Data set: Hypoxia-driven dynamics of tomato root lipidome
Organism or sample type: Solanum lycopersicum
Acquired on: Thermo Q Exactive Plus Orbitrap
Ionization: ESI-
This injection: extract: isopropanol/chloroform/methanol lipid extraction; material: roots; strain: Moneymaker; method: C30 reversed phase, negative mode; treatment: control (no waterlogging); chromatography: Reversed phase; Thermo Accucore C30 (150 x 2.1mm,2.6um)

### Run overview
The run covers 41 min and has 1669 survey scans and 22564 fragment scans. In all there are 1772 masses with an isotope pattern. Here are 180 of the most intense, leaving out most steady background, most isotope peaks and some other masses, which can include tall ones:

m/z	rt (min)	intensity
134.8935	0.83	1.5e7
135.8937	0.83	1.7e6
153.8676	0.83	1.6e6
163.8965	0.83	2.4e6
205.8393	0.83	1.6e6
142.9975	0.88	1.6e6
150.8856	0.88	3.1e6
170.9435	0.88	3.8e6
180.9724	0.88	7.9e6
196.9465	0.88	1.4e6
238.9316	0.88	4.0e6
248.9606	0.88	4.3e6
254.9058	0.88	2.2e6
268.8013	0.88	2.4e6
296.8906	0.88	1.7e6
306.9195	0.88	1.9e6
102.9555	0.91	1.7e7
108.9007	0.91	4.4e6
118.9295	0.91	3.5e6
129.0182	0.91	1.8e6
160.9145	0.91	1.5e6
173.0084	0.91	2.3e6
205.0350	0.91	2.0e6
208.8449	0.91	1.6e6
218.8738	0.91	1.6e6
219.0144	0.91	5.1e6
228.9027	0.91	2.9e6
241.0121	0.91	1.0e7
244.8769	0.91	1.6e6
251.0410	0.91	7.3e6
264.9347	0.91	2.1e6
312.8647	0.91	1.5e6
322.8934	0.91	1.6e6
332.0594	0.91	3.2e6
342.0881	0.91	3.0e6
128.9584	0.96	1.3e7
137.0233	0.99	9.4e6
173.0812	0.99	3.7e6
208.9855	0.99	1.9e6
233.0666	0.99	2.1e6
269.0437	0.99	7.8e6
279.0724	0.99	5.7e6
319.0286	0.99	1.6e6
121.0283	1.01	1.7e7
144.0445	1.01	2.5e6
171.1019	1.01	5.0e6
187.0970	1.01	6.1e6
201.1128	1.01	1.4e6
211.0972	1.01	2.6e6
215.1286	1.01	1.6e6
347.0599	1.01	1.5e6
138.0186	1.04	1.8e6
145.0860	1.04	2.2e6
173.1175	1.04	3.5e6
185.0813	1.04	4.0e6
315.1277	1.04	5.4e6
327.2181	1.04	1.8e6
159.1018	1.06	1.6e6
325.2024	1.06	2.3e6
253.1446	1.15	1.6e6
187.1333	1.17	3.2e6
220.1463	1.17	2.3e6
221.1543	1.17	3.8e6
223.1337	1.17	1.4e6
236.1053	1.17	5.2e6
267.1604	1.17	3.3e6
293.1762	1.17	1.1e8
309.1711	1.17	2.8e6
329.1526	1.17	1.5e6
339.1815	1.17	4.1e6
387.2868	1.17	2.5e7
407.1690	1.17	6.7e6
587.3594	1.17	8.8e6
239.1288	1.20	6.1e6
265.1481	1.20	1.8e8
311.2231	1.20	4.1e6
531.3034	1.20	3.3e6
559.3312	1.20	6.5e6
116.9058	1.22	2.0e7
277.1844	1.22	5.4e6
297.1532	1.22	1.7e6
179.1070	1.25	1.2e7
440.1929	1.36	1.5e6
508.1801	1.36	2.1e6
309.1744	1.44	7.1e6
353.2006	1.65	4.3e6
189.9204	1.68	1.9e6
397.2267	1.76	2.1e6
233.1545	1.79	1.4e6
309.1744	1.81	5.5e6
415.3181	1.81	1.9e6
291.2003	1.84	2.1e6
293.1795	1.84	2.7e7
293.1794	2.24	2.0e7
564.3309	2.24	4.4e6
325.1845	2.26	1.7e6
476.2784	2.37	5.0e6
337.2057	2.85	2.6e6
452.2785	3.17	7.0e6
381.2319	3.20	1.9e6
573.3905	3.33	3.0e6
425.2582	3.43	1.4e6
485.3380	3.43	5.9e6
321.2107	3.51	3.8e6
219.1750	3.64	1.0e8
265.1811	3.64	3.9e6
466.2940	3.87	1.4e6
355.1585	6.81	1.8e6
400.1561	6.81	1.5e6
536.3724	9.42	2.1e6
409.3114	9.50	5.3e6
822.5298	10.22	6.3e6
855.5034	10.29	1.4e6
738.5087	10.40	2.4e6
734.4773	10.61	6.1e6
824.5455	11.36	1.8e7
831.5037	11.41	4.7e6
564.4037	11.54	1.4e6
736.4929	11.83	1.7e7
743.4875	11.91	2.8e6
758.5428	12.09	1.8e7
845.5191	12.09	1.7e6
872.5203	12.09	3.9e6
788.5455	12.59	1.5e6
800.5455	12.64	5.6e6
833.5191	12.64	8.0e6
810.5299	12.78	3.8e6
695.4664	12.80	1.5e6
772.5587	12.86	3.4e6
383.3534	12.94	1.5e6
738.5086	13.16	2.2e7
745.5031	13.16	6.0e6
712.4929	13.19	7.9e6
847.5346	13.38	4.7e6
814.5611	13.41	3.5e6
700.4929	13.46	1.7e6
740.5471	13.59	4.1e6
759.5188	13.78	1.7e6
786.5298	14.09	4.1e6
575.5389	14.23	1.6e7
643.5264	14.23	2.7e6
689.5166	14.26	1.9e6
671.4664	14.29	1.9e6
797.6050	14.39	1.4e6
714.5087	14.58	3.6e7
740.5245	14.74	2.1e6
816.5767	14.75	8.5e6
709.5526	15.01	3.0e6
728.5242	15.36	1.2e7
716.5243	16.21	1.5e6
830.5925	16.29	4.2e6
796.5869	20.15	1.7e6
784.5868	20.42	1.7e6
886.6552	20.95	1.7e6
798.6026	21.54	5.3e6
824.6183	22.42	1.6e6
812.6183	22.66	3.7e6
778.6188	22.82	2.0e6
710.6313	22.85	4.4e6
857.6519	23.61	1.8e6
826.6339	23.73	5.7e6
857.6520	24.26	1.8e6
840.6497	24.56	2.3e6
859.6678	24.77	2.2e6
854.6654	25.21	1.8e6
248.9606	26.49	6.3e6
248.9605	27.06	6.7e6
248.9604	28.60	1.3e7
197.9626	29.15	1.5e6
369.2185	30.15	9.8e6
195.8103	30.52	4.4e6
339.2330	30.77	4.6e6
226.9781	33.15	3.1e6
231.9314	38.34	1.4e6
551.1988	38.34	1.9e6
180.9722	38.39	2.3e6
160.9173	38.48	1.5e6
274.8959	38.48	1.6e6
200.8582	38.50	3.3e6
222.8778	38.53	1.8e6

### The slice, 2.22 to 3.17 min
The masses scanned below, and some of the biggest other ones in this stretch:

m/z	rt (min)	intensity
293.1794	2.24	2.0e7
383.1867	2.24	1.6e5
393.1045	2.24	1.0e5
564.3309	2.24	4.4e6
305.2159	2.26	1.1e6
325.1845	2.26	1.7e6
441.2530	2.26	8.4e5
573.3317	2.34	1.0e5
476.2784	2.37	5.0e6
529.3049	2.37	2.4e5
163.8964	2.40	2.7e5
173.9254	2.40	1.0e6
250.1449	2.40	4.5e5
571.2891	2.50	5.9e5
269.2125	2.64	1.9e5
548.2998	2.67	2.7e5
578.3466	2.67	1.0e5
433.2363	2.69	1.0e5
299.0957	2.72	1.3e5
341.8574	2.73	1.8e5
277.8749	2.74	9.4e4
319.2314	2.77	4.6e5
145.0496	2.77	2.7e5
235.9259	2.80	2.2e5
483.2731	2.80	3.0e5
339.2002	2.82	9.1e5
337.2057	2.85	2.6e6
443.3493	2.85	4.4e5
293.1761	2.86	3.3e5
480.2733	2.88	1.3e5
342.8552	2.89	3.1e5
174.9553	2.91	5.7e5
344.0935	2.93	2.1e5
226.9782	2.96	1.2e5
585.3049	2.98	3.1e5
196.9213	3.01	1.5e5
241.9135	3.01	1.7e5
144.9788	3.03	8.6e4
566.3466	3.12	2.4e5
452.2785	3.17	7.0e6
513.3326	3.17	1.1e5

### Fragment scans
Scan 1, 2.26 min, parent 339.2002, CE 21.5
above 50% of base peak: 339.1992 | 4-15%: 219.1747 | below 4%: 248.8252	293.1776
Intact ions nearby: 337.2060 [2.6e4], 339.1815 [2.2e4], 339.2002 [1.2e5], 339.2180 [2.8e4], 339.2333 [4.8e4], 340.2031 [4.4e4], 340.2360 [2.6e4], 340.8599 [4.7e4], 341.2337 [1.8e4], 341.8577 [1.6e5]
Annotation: Tentative composition C19H31O3S-. This scan alone may not settle the call.
Annotated peaks: 219.1747: C15H23O- | 339.1992: C19H31O3S- (precursor)

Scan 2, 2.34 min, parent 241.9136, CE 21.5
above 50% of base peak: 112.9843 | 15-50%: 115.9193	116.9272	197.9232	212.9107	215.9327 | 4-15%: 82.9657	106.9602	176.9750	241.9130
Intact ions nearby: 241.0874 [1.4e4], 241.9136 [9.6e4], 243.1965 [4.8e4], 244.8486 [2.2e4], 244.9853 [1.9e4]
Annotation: Likely inorganic or metal-containing ion.

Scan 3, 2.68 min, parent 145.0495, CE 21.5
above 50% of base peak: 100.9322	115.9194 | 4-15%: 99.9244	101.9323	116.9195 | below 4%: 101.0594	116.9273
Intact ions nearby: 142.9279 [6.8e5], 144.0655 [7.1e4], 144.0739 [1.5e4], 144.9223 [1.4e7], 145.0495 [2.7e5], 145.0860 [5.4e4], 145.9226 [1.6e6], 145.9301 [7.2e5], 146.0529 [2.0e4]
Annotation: Likely inorganic or metal-containing ion. The spectrum may be mixed.

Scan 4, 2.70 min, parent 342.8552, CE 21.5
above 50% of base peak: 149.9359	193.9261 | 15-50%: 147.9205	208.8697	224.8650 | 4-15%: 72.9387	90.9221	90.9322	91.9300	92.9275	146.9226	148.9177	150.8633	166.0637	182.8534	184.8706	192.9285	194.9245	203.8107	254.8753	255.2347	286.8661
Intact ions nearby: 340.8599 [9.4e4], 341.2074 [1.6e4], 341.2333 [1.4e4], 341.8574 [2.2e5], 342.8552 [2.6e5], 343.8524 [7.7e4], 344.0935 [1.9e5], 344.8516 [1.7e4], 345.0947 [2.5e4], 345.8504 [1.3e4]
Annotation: Likely inorganic or metal-containing ion.

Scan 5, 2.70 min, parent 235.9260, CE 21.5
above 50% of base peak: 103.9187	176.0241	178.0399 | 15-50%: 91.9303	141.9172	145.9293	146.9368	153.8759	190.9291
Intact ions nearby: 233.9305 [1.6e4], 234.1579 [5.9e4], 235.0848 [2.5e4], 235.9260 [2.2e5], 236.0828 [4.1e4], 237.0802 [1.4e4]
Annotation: Likely inorganic or metal-containing ion.

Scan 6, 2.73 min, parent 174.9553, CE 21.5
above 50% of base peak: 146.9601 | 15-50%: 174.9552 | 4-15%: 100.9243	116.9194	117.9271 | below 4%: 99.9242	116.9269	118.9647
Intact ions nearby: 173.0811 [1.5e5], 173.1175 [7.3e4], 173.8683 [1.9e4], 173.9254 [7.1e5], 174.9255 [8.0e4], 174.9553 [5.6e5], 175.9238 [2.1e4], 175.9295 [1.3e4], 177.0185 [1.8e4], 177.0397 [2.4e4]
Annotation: Likely inorganic or metal-containing ion.

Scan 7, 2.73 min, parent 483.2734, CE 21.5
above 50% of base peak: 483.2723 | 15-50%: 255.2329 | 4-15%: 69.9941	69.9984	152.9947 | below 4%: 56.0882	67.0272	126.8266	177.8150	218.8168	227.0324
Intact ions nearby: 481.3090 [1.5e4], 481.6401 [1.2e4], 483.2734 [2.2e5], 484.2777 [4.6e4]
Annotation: Level 3: LPG 16:0 | C22H45O9P | [M-H]-.
Annotated peaks: 227.0324: C6H12O7P- | 255.2329: C16H31O2- | 483.2723: C22H44O9P- (precursor)

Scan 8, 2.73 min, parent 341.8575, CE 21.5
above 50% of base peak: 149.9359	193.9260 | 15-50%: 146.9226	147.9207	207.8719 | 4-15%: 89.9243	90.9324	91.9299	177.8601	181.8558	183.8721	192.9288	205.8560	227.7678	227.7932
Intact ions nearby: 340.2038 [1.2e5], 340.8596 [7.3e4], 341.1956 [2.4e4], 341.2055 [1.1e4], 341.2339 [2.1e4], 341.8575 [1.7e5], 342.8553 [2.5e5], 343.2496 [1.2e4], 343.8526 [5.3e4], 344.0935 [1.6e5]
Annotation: Likely inorganic or metal-containing ion.

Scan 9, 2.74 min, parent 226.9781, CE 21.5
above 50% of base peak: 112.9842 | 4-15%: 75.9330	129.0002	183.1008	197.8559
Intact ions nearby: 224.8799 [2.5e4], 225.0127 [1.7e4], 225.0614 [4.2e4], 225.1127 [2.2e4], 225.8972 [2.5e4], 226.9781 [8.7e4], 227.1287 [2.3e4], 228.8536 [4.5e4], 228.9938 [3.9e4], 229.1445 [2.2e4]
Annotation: Likely inorganic or metal-containing ion.

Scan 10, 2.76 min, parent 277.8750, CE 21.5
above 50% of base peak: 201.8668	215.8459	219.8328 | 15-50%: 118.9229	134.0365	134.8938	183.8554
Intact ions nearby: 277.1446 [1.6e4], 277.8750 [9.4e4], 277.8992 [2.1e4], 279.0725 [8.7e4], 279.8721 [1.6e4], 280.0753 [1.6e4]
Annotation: Likely inorganic or metal-containing ion.

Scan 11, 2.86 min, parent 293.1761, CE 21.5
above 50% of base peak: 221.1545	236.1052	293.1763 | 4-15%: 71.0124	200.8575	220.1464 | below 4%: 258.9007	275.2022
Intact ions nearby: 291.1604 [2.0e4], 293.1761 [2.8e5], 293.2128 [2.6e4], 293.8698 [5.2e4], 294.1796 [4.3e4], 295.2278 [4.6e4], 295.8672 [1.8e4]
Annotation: Composition C17H25O4-; not identified further.
Annotated peaks: 221.1545: C14H21O2- loss of C3H4O2 | 236.1052: C13H16O4-• | 293.1763: C17H25O4- (precursor)

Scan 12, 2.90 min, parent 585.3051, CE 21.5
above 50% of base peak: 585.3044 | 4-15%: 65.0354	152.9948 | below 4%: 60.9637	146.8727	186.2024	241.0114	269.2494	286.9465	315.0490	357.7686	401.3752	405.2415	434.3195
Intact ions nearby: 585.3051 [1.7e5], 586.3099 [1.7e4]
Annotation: lysophosphatidylinositol; LPI 17:0; C26H51O12P; [M-H]-.
Annotated peaks: 241.0114: C6H10O8P- | 269.2494: C17H33O2- | 315.0490: C9H16O10P- | 405.2415: C20H38O6P- | 585.3044: C26H50O12P- (precursor)

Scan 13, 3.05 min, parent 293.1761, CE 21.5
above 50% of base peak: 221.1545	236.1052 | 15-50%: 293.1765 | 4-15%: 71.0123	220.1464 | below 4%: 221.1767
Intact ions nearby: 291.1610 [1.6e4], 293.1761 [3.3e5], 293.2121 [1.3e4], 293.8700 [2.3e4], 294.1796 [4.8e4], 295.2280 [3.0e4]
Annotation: Composition C17H25O4-; not identified further.
Annotated peaks: 220.1464: C14H20O2-• | 221.1545: C14H21O2- loss of C3H4O2 | 236.1052: C13H16O4-• | 293.1765: C17H25O4- (precursor)

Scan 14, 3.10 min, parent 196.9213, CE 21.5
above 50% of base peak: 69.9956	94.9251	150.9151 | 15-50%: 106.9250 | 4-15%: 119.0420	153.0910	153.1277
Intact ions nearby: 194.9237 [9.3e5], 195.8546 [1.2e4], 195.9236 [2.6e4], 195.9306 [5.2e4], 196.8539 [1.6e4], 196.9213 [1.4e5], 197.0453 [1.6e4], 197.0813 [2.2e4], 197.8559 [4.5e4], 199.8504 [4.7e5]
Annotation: Likely inorganic or metal-containing ion.

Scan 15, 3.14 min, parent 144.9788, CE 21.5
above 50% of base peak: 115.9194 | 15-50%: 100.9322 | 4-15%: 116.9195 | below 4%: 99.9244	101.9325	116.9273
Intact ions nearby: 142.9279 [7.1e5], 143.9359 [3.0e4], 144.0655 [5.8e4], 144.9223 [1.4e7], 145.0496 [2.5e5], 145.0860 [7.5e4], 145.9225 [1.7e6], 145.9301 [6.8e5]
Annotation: Likely inorganic or metal-containing ion. The spectrum may be mixed.

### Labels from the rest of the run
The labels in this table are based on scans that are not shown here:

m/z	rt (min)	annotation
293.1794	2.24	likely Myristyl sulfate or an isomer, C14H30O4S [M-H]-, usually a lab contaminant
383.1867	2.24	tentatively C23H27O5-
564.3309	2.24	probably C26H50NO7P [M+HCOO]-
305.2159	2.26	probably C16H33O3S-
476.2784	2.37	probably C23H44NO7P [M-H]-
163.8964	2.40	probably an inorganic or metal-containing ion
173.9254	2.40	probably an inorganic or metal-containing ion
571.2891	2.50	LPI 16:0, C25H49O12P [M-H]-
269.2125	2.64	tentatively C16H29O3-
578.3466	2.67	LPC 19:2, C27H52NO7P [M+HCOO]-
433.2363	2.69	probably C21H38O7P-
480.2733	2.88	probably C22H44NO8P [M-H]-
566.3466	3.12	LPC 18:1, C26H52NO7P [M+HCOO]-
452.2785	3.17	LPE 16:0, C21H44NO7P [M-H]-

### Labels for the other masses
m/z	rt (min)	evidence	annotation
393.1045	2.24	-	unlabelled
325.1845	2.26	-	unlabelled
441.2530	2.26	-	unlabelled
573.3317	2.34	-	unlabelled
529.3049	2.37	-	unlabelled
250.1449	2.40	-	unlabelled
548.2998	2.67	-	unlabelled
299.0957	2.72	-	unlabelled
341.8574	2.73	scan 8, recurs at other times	probably an inorganic or metal-containing ion (perhaps background, or a peak's tail)
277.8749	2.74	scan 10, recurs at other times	probably an inorganic or metal-containing ion (perhaps background, or a peak's tail)
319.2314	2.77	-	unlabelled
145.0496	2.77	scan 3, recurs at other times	probably an inorganic or metal-containing ion (perhaps background, or a peak's tail)
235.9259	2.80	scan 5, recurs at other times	probably an inorganic or metal-containing ion (perhaps background, or a peak's tail)
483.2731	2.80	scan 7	LPG 16:0, C22H45O9P [M-H]-
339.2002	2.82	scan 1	tentatively C19H31O3S-
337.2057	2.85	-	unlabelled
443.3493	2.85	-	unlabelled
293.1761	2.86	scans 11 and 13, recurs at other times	C17H25O4- (perhaps background, or a peak's tail)
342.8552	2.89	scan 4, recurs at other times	probably an inorganic or metal-containing ion (perhaps background, or a peak's tail)
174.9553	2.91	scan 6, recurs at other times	probably an inorganic or metal-containing ion (perhaps background, or a peak's tail)
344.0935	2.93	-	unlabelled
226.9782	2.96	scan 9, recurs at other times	probably an inorganic or metal-containing ion (perhaps background, or a peak's tail)
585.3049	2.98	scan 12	LPI 17:0, C26H51O12P [M-H]-
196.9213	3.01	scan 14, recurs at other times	probably an inorganic or metal-containing ion (perhaps background, or a peak's tail)
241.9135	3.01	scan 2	probably an inorganic or metal-containing ion
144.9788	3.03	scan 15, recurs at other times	probably an inorganic or metal-containing ion (perhaps background, or a peak's tail)
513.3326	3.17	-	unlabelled